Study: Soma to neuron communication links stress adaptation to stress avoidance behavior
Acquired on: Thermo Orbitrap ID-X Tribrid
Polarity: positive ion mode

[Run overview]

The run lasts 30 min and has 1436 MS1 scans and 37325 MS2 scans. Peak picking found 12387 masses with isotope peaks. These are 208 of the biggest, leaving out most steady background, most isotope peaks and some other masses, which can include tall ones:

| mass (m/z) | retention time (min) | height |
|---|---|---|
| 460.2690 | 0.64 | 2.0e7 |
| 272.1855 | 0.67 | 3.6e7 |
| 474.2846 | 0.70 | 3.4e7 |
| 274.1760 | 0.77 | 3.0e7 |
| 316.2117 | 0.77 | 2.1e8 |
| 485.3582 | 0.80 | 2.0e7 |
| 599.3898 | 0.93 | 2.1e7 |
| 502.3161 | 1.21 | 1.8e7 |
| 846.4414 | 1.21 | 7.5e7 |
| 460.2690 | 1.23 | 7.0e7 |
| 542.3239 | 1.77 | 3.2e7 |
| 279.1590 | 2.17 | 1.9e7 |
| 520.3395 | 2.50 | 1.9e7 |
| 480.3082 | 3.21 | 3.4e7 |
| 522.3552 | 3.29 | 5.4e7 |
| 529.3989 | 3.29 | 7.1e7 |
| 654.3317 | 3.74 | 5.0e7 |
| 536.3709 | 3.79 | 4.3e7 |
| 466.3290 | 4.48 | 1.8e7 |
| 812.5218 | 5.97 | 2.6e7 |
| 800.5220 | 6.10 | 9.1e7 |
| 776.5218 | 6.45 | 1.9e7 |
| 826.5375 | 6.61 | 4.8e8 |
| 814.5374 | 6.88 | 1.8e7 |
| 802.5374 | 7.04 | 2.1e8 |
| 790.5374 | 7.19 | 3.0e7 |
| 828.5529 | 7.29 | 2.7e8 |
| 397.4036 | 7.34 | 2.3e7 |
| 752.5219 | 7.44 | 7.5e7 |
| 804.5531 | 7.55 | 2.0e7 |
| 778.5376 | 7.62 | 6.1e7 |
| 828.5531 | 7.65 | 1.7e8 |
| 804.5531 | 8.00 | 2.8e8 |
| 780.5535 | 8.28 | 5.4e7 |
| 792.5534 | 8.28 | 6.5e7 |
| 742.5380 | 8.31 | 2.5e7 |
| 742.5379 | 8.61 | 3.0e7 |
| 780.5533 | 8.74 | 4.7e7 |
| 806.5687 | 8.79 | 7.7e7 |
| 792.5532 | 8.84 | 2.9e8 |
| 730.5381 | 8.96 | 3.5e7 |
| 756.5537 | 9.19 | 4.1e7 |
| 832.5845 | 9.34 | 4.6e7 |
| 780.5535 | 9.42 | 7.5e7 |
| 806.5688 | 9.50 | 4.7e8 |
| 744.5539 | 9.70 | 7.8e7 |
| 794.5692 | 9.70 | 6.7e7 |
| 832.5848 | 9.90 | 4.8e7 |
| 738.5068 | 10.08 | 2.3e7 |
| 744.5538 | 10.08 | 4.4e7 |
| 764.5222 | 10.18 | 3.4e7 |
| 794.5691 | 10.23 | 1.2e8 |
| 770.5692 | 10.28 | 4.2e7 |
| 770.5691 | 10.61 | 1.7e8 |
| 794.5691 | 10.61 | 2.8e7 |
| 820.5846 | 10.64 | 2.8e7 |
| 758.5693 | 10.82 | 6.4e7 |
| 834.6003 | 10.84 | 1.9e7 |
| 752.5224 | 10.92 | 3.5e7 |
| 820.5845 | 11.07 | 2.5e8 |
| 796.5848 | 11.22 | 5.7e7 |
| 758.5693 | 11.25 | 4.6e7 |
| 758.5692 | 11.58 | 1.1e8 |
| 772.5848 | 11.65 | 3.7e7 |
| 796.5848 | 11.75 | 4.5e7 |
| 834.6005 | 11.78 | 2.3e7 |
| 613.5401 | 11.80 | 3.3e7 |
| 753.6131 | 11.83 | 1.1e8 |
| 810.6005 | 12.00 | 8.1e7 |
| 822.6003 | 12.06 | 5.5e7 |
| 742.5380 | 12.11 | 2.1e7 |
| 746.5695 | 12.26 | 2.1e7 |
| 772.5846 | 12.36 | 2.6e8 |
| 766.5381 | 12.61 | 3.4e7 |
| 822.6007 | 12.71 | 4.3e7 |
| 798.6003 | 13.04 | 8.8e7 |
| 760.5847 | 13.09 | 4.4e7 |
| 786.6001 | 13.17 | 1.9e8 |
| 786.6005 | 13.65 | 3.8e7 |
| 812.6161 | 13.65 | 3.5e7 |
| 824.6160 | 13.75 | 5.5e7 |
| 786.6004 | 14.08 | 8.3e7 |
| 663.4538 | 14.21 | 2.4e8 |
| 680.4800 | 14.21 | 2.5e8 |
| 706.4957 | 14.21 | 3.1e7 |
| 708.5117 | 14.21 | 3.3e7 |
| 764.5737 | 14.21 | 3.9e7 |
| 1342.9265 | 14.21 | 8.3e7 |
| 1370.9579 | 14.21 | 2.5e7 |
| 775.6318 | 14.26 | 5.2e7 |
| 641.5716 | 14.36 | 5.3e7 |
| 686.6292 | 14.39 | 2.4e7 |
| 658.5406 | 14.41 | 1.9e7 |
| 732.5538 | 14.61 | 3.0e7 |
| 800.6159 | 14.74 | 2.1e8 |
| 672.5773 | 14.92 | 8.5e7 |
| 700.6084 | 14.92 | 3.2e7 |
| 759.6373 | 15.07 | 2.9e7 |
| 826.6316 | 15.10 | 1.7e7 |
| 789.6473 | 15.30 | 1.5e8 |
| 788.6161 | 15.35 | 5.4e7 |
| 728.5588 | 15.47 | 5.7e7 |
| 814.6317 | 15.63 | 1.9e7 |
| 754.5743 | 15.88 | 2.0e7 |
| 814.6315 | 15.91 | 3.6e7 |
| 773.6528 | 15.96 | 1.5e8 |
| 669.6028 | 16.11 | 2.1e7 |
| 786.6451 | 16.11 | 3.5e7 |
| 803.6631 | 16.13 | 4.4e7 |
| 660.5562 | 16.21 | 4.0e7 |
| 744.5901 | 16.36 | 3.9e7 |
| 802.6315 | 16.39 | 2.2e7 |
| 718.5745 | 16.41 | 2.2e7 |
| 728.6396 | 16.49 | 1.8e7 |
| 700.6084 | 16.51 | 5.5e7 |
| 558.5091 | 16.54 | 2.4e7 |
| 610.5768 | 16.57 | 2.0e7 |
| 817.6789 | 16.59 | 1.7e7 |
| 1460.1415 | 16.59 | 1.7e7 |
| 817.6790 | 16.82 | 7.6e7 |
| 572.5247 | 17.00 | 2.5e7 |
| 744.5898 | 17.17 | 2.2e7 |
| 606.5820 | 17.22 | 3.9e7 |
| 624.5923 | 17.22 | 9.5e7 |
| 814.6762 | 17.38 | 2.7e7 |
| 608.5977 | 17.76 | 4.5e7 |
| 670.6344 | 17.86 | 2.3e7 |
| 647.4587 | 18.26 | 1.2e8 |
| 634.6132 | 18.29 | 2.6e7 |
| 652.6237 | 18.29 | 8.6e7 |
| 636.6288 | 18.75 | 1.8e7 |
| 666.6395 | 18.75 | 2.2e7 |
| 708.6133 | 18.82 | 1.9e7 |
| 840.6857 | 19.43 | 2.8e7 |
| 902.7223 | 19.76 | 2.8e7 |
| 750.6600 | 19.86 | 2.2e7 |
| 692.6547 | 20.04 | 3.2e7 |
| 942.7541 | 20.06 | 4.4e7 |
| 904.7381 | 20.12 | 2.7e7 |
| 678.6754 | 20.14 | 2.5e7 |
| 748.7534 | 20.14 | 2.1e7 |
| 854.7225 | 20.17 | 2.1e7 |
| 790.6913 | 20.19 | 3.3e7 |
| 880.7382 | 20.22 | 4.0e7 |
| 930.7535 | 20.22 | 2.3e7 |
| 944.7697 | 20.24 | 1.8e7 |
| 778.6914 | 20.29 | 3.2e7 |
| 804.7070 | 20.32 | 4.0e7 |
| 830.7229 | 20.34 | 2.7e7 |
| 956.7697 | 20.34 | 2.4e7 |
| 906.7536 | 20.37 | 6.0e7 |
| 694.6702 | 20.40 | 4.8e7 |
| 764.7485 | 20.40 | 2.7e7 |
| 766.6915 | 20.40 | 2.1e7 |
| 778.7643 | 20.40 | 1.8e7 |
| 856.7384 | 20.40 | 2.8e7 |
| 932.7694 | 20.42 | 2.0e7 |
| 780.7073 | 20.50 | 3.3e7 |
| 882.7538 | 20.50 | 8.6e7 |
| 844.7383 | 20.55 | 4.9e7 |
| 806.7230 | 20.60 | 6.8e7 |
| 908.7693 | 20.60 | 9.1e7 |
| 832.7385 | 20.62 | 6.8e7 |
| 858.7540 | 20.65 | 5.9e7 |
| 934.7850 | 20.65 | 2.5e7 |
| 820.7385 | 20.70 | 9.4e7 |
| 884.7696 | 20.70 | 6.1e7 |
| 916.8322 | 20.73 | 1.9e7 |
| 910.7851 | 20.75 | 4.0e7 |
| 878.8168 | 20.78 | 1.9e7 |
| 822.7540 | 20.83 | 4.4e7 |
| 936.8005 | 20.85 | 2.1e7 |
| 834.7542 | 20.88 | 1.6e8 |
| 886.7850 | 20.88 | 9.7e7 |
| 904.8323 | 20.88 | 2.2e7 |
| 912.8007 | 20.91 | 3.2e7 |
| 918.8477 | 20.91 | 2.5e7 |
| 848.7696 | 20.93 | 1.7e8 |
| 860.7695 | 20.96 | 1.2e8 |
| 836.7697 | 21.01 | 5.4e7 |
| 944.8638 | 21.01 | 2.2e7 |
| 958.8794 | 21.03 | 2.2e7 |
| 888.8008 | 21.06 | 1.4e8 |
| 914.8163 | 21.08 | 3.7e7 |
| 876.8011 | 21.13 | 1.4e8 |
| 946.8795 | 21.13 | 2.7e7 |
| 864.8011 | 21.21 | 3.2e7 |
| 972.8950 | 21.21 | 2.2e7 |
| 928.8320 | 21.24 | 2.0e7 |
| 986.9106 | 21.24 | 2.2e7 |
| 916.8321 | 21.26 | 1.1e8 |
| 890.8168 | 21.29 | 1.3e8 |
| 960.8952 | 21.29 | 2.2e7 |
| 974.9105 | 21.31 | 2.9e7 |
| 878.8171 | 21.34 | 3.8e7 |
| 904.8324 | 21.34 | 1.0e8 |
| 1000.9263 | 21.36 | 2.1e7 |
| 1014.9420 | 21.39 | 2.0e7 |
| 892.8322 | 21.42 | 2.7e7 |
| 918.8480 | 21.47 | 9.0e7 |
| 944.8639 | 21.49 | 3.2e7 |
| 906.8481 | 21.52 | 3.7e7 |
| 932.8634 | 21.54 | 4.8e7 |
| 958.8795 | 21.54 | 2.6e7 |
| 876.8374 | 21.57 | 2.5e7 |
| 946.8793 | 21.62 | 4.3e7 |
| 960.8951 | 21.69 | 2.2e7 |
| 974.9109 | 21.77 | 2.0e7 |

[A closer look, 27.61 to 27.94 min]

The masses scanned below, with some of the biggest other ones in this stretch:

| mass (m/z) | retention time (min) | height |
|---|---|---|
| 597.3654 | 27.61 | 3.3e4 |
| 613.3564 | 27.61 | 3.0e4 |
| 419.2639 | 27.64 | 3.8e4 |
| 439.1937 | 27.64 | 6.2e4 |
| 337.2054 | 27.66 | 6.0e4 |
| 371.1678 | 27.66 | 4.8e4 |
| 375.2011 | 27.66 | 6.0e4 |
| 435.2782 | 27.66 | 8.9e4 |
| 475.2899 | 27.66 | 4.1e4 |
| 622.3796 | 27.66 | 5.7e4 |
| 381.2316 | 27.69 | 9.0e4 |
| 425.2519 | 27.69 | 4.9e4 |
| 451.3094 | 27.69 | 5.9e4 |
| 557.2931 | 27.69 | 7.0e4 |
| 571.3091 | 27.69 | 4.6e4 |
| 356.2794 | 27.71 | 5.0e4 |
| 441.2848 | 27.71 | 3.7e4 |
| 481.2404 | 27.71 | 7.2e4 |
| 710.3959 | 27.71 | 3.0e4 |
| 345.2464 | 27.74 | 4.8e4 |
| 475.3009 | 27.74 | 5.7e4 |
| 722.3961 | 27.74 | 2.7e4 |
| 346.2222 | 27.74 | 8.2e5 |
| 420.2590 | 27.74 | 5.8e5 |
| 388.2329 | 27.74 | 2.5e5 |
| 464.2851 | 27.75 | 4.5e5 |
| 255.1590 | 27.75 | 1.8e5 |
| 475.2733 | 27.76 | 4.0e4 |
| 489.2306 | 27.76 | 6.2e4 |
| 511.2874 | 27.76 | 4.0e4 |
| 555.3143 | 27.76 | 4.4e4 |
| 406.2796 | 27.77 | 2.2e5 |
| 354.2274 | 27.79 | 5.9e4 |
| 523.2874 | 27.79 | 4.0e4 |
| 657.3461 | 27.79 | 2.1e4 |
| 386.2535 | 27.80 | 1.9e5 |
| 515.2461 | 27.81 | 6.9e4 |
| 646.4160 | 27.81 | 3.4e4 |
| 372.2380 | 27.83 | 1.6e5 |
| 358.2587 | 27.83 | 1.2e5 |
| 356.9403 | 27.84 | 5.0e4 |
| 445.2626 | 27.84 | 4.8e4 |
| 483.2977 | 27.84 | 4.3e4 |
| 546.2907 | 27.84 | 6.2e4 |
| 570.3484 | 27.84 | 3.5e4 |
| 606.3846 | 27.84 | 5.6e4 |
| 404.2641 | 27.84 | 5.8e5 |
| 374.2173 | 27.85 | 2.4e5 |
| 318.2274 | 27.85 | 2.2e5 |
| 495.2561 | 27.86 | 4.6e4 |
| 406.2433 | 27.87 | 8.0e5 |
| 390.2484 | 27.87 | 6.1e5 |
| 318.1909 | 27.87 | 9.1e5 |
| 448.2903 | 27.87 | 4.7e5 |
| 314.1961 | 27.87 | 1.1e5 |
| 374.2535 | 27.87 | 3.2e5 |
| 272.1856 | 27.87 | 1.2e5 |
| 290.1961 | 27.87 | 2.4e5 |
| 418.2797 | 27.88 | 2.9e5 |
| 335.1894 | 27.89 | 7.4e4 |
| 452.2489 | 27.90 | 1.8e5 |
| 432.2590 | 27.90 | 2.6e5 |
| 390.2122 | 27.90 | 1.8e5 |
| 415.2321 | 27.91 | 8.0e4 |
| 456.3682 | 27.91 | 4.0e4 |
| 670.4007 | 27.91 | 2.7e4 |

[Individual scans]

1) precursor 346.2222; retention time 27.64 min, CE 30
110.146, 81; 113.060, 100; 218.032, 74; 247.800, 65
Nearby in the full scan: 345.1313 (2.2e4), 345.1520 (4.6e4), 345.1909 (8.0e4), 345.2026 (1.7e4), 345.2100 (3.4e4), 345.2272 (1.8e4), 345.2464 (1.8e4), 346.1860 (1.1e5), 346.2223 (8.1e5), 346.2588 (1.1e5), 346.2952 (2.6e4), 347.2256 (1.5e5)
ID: Ion formula probably C17H32NO6+. This scan alone may not settle the call. Much of the strong signal is not assigned to this ion.

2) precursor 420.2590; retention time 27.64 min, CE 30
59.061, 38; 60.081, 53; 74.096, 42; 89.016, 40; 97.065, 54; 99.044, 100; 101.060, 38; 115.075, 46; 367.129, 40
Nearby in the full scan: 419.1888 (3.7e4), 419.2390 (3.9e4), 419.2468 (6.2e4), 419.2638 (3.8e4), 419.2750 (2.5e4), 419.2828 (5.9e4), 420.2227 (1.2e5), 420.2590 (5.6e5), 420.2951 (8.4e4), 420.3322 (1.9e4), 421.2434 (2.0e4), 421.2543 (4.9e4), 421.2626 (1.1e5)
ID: Ion formula probably C20H38NO8+. This scan alone may not settle the call.
Peaks:
m/z 97.065 C6H9O+
m/z 99.044 C5H7O2+
m/z 101.060 C5H9O2+
m/z 115.075 C6H11O2+

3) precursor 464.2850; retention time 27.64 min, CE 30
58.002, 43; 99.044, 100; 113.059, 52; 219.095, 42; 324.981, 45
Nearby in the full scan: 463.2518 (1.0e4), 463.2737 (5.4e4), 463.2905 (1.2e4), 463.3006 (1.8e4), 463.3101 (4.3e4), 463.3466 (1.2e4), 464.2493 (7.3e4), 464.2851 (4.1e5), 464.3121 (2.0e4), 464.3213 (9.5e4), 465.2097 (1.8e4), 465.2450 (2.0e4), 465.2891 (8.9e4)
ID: C22H42NO9+; most likely C22H38O9 as [M+NH4]+. No structure assigned. This scan alone may not settle the call.
Peaks:
m/z 99.044 C5H7O2+
m/z 113.059 C6H9O2+

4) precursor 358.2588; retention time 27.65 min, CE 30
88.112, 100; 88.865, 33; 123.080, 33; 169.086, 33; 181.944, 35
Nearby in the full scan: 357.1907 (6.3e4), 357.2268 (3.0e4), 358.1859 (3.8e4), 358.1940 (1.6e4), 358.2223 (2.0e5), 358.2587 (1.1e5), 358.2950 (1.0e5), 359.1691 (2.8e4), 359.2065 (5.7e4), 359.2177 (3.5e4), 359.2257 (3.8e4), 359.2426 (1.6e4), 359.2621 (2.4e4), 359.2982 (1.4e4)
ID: Ion formula probably C19H36NO5+. The spectrum may be mixed.
Structure candidates, most likely first:
CCCCCCCCCC(=O)OCC1(CO)CC(=C(C)C)C(=O)O1 as [M+NH4]+ 0.09
CC=[N+]([O-])C(C)(CCCC(=O)OC(C)(C)C)CCC(=O)OC(C)(C)C as [M+H]+ 0.05
not listed 0.86
Peaks:
m/z 88.112 C5H14N+
m/z 123.080 C8H11O+
m/z 169.086 C9H13O3+ loss of C10H23NO2

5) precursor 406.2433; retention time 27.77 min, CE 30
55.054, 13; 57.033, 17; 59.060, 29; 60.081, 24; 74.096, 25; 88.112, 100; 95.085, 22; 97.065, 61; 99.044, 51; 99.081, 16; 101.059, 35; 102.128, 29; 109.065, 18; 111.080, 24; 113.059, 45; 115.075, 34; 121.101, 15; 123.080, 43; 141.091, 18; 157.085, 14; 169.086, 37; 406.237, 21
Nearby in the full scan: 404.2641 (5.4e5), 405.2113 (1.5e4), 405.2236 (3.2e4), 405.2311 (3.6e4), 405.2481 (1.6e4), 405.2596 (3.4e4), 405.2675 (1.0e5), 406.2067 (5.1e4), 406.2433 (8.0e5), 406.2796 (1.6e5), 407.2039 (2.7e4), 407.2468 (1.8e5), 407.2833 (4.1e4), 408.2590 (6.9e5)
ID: Ion formula probably C19H36NO8+.
Peaks:
m/z 55.054 C4H7+
m/z 57.033 C3H5O+
m/z 95.085 C7H11+
m/z 97.065 C6H9O+
m/z 99.044 C5H7O2+
m/z 99.081 C6H11O+
m/z 101.059 C5H9O2+
m/z 109.065 C7H9O+
m/z 111.080 C7H11O+
m/z 113.059 C6H9O2+
m/z 115.075 C6H11O2+
m/z 121.101 C9H13+
m/z 123.080 C8H11O+
m/z 141.091 C8H13O2+
m/z 157.085 C8H13O3+
m/z 169.086 C9H13O3+

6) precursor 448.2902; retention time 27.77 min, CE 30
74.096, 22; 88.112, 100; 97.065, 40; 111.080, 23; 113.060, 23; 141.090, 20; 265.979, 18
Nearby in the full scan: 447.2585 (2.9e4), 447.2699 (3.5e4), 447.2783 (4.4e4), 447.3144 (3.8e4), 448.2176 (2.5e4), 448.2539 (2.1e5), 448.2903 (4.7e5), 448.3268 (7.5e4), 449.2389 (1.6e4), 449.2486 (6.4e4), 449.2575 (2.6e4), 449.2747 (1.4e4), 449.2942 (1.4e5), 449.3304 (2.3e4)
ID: The ion is C22H42NO8+. This scan alone may not settle the call.
Peaks:
m/z 97.065 C6H9O+
m/z 111.080 C7H11O+
m/z 113.060 C6H9O2+
m/z 141.090 C8H13O2+

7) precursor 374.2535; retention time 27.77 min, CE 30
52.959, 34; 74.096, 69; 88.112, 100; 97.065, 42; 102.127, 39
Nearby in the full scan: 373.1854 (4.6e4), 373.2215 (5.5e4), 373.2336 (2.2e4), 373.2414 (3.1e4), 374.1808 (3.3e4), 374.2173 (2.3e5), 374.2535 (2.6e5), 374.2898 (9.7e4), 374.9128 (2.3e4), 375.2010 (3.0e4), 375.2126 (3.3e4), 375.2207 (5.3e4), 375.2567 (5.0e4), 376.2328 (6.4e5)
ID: Ion formula probably C19H36NO6+. The spectrum may be mixed.
Peaks:
m/z 74.096 C4H12N+
m/z 88.112 C5H14N+
m/z 97.065 C6H9O+
m/z 102.127 C6H16N+

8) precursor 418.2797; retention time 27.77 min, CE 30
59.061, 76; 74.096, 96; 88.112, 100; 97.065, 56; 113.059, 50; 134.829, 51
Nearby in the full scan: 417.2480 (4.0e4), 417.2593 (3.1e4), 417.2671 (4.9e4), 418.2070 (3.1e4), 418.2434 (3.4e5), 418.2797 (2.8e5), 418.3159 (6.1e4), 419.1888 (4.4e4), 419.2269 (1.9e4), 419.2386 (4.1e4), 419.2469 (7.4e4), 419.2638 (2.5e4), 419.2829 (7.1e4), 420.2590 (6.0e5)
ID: Ion formula probably C21H40NO7+. This scan alone may not settle the call. The spectrum may be mixed.
Peaks:
m/z 74.096 C4H12N+
m/z 88.112 C5H14N+
m/z 97.065 C6H9O+
m/z 113.059 C6H9O2+

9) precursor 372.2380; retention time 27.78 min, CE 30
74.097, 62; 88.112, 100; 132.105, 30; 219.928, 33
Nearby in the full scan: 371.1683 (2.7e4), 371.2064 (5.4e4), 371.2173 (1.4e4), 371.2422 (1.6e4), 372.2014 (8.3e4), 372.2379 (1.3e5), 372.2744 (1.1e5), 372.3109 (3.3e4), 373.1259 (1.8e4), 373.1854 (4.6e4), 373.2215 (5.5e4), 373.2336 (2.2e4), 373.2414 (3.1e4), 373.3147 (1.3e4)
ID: Ion formula probably C19H34NO6+. This ion alone may not settle the call. The spectrum may be mixed.
Peaks:
m/z 74.097 C4H12N+
m/z 88.112 C5H14N+

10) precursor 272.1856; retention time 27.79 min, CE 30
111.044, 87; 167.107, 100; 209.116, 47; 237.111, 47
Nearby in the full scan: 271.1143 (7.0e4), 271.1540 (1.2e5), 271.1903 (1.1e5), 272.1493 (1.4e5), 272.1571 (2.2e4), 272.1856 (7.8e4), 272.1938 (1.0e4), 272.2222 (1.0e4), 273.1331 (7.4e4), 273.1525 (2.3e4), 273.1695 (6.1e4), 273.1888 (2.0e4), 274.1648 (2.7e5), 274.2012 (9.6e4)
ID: Ion formula probably C14H26NO4+. The spectrum may be mixed.
Peaks:
m/z 111.044 C6H7O2+ loss of C8H19NO2
m/z 167.107 C10H15O2+ loss of C4H11NO2
m/z 209.116 C12H17O3+

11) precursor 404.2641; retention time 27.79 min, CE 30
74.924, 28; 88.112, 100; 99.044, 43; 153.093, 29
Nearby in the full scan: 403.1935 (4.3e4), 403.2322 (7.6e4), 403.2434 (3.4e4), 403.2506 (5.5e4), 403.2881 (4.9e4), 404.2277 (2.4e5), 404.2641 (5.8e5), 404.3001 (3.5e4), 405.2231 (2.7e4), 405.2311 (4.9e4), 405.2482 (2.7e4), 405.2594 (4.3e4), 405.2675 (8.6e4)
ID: Ion formula probably C20H38NO7+. This scan alone may not settle the call.
Peaks:
m/z 88.112 C5H14N+
m/z 99.044 C5H7O2+

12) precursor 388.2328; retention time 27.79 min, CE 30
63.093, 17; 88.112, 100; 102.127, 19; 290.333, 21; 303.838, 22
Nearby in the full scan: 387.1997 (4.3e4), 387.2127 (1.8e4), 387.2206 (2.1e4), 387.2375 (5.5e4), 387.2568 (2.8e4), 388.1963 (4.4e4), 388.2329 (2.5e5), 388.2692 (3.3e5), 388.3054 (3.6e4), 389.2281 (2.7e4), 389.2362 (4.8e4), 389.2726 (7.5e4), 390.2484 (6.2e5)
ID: Ion formula probably C19H34NO7+. This scan alone may not settle the call. The spectrum may be mixed.
Peaks:
m/z 88.112 C5H14N+
m/z 102.127 C6H16N+

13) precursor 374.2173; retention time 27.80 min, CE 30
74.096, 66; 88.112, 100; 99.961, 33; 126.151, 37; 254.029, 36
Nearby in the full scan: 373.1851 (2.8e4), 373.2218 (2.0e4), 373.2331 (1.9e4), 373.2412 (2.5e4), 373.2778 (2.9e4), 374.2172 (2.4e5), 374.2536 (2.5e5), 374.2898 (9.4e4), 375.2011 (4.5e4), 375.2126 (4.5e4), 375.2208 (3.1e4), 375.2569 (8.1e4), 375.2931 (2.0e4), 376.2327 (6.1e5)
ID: Ion formula probably C18H32NO7+. This scan alone may not settle the call. The spectrum may be mixed.
Peaks:
m/z 74.096 C4H12N+
m/z 88.112 C5H14N+

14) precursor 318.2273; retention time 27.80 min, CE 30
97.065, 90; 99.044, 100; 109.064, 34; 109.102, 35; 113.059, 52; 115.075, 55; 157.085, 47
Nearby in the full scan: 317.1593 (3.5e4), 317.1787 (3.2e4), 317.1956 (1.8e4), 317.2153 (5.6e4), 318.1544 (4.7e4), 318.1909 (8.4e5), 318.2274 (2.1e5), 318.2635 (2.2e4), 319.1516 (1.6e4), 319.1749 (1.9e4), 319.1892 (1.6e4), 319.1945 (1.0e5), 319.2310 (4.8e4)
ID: Ion formula probably C16H32NO5+. The spectrum may be mixed.
Peaks:
m/z 97.065 C6H9O+
m/z 99.044 C5H7O2+
m/z 109.064 C7H9O+
m/z 109.102 C8H13+
m/z 113.059 C6H9O2+
m/z 115.075 C6H11O2+
m/z 157.085 C8H13O3+ loss of C8H19NO2

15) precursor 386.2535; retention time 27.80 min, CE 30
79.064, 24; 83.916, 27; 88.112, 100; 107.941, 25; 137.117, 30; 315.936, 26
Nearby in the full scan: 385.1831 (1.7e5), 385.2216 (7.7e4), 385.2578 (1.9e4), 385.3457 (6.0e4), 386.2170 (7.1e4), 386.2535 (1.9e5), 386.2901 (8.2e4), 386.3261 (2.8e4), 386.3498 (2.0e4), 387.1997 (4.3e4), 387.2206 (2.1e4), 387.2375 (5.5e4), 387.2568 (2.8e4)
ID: Ion formula probably C20H36NO6+. This scan alone may not settle the call. The spectrum may be mixed.

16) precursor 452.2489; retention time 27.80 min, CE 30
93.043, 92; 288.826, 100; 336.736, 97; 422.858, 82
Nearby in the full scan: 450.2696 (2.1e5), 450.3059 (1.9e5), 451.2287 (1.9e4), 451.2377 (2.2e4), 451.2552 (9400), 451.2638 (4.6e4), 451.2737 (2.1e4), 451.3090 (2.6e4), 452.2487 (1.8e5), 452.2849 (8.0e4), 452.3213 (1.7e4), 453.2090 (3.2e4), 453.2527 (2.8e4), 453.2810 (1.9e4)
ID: Ion formula probably C20H38NO10+. This ion alone may not settle the call. Much of the strong signal is not assigned to this ion.

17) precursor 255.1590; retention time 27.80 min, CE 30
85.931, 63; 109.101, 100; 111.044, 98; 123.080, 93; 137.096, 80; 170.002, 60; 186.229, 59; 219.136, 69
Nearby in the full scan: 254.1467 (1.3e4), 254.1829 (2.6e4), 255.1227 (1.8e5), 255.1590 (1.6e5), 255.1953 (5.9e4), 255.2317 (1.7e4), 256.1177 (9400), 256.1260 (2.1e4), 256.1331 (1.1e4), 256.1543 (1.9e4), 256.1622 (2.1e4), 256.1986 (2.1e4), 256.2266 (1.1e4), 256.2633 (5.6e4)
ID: Ion formula probably C14H23O4+. The spectrum may be mixed.
Peaks:
m/z 109.101 C8H13+ loss of C6H10O4
m/z 111.044 C6H7O2+ loss of C8H16O2
m/z 123.080 C8H11O+ loss of C6H12O3
m/z 137.096 C9H13O+ loss of C5H10O3

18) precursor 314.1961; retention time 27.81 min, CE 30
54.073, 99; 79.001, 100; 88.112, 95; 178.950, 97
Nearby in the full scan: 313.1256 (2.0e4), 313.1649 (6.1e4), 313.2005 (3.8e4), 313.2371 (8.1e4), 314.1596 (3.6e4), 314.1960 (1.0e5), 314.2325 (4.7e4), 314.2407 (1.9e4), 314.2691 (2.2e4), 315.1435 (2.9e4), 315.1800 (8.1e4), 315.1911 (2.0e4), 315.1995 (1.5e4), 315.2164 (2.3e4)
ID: Ion formula probably C16H28NO5+. This ion alone may not settle the call. Much of the strong signal is not assigned to this ion. The spectrum may be mixed.

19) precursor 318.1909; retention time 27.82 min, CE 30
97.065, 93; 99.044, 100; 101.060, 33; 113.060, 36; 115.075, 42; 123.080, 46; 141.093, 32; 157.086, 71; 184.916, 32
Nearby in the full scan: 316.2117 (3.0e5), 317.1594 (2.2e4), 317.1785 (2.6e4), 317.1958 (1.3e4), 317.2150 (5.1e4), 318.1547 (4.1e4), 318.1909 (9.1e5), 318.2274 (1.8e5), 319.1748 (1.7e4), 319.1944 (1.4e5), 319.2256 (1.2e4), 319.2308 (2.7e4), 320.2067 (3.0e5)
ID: Ion formula probably C15H28NO6+.
Peaks:
m/z 97.065 C6H9O+
m/z 99.044 C5H7O2+
m/z 101.060 C5H9O2+
m/z 113.060 C6H9O2+
m/z 115.075 C6H11O2+
m/z 123.080 C8H11O+ loss of C7H17NO5
m/z 157.086 C8H13O3+ loss of C7H15NO3

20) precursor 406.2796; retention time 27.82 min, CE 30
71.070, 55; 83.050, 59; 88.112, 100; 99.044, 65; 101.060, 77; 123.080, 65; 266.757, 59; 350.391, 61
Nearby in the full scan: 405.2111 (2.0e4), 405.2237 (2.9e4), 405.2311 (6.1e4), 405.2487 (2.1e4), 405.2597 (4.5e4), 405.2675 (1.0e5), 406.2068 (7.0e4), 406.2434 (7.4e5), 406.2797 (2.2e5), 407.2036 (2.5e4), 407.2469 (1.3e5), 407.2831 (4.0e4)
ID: Ion formula probably C20H40NO7+. This scan alone may not settle the call. The spectrum may be mixed.
Peaks:
m/z 83.050 C5H7O+
m/z 88.112 C5H14N+
m/z 99.044 C5H7O2+
m/z 101.060 C5H9O2+
m/z 123.080 C8H11O+

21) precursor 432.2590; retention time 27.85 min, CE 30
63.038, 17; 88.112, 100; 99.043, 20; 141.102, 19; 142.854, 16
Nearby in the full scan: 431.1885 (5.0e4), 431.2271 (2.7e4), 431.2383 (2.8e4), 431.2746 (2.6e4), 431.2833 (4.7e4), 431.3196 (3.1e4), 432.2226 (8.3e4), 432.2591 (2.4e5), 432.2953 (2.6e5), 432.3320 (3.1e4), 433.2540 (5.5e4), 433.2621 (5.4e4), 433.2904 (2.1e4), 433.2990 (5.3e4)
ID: Ion formula probably C21H38NO8+. This scan alone may not settle the call. The spectrum may be mixed.
Peaks:
m/z 88.112 C5H14N+
m/z 99.043 C5H7O2+

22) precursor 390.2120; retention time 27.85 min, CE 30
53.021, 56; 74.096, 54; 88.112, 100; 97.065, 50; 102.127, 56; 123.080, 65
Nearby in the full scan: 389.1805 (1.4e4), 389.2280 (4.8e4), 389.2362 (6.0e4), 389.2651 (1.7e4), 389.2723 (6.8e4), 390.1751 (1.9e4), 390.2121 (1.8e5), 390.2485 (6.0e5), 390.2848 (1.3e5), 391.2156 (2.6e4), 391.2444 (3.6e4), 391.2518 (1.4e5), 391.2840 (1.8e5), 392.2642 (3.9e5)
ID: Ion formula probably C18H32NO8+. The spectrum may be mixed.
Peaks:
m/z 74.096 C4H12N+
m/z 88.112 C5H14N+
m/z 97.065 C6H9O+
m/z 102.127 C6H16N+
m/z 123.080 C8H11O+

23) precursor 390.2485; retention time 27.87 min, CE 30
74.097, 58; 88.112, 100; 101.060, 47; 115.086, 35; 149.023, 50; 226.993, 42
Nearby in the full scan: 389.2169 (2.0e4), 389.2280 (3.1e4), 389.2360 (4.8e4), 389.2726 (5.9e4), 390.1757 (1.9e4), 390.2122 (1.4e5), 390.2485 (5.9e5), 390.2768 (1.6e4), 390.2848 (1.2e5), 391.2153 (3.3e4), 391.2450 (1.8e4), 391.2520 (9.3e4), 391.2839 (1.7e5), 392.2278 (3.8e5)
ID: Ion formula probably C19H36NO7+. This scan alone may not settle the call.
Peaks:
m/z 74.097 C4H12N+
m/z 88.112 C5H14N+
m/z 101.060 C5H9O2+
m/z 149.023 C8H5O3+

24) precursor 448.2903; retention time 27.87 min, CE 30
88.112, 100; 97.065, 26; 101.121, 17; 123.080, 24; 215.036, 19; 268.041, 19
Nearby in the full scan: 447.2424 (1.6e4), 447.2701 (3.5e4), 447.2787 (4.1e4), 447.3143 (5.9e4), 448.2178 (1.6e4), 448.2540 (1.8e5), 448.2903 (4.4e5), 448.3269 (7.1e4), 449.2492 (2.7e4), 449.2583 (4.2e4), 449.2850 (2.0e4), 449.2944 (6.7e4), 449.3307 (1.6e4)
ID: The ion is C22H42NO8+. This scan alone may not settle the call.
Peaks:
m/z 97.065 C6H9O+
m/z 123.080 C8H11O+

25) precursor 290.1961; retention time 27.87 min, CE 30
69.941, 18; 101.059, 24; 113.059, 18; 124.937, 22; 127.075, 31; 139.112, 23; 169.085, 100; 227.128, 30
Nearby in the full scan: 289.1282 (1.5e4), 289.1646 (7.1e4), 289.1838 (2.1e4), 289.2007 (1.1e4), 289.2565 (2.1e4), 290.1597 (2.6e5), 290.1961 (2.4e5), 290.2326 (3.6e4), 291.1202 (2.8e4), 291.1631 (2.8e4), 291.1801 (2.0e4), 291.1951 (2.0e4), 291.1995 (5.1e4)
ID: Ion formula probably C14H28NO5+. Much of the strong signal is not assigned to this ion. The spectrum may be mixed.

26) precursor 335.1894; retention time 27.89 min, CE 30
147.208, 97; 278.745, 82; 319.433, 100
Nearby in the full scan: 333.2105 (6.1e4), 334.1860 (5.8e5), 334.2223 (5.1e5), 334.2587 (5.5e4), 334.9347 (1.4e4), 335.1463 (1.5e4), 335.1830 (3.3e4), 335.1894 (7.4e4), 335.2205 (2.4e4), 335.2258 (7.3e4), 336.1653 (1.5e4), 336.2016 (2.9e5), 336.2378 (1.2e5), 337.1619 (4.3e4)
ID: Ion formula probably C15H28NO7+. The selected precursor is its M+1 isotope peak. The spectrum may be mixed.

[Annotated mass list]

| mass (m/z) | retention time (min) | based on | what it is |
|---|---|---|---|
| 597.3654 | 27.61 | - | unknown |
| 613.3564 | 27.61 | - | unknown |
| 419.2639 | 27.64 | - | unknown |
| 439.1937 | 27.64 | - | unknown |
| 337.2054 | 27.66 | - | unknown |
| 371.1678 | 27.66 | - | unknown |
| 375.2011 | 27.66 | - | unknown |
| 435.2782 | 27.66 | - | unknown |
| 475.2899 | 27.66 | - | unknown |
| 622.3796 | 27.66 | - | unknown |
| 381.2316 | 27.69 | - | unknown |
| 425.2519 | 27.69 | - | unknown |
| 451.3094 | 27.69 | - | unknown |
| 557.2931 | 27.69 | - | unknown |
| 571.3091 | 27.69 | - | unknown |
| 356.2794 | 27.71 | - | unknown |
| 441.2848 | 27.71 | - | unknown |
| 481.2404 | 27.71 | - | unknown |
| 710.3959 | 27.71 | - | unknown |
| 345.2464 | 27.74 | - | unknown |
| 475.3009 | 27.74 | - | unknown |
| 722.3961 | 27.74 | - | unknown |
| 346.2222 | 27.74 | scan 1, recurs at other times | tentatively C17H32NO6+ (the spectrum may be mixed) (perhaps background, or a peak's tail) |
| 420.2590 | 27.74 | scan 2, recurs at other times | tentatively C20H38NO8+ (perhaps background, or a peak's tail) |
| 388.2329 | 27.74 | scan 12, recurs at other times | tentatively C19H34NO7+ (the spectrum may be mixed) (perhaps background, or a peak's tail) |
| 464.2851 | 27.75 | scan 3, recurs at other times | probably C22H38O9 [M+NH4]+ (perhaps background, or a peak's tail) |
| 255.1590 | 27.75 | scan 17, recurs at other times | tentatively C14H23O4+ (the spectrum may be mixed) (perhaps background, or a peak's tail) |
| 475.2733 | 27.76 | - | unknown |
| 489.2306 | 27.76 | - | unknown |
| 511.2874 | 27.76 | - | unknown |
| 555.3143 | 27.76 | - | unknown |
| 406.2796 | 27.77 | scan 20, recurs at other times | tentatively C20H40NO7+ (the spectrum may be mixed) (perhaps background, or a peak's tail) |
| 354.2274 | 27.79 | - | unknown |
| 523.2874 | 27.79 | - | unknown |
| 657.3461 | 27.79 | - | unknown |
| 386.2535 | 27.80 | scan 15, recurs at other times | tentatively C20H36NO6+ (the spectrum may be mixed) (perhaps background, or a peak's tail) |
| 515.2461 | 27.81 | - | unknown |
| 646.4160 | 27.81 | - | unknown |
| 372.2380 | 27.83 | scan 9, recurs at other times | tentatively C19H34NO6+ (the spectrum may be mixed) (perhaps background, or a peak's tail) |
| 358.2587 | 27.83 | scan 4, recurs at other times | tentatively C19H36NO5+ (the spectrum may be mixed) (perhaps background, or a peak's tail) |
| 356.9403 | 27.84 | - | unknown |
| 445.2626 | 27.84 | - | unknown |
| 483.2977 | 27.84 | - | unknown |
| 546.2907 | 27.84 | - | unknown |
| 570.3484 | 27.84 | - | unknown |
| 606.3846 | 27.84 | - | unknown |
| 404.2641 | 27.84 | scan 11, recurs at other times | tentatively C20H38NO7+ (perhaps background, or a peak's tail) |
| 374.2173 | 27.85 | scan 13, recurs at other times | tentatively C18H32NO7+ (the spectrum may be mixed) (perhaps background, or a peak's tail) |
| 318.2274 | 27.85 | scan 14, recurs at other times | tentatively C16H32NO5+ (the spectrum may be mixed) (perhaps background, or a peak's tail) |
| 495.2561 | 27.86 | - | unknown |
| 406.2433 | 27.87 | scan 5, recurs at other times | tentatively C19H36NO8+ (perhaps background, or a peak's tail) |
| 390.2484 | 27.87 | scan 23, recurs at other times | tentatively C19H36NO7+ (perhaps background, or a peak's tail) |
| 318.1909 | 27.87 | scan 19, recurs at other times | tentatively C15H28NO6+ (perhaps background, or a peak's tail) |
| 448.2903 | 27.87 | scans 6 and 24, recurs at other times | probably C22H42NO8+ (perhaps background, or a peak's tail) |
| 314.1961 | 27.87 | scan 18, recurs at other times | tentatively C16H28NO5+ (the spectrum may be mixed) (perhaps background, or a peak's tail) |
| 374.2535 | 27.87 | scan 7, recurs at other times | tentatively C19H36NO6+ (the spectrum may be mixed) (perhaps background, or a peak's tail) |
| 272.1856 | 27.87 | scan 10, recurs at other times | tentatively C14H26NO4+ (the spectrum may be mixed) (perhaps background, or a peak's tail) |
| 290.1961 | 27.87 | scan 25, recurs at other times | tentatively C14H28NO5+ (the spectrum may be mixed) (perhaps background, or a peak's tail) |
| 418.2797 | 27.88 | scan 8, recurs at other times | tentatively C21H40NO7+ (the spectrum may be mixed) (perhaps background, or a peak's tail) |
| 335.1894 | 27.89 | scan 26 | perhaps an isotope peak of C15H28NO7+ |
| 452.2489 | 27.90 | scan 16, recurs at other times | tentatively C20H38NO10+ (the spectrum may be mixed) (perhaps background, or a peak's tail) |
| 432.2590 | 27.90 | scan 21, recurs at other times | tentatively C21H38NO8+ (the spectrum may be mixed) (perhaps background, or a peak's tail) |
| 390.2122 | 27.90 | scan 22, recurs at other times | tentatively C18H32NO8+ (the spectrum may be mixed) (perhaps background, or a peak's tail) |
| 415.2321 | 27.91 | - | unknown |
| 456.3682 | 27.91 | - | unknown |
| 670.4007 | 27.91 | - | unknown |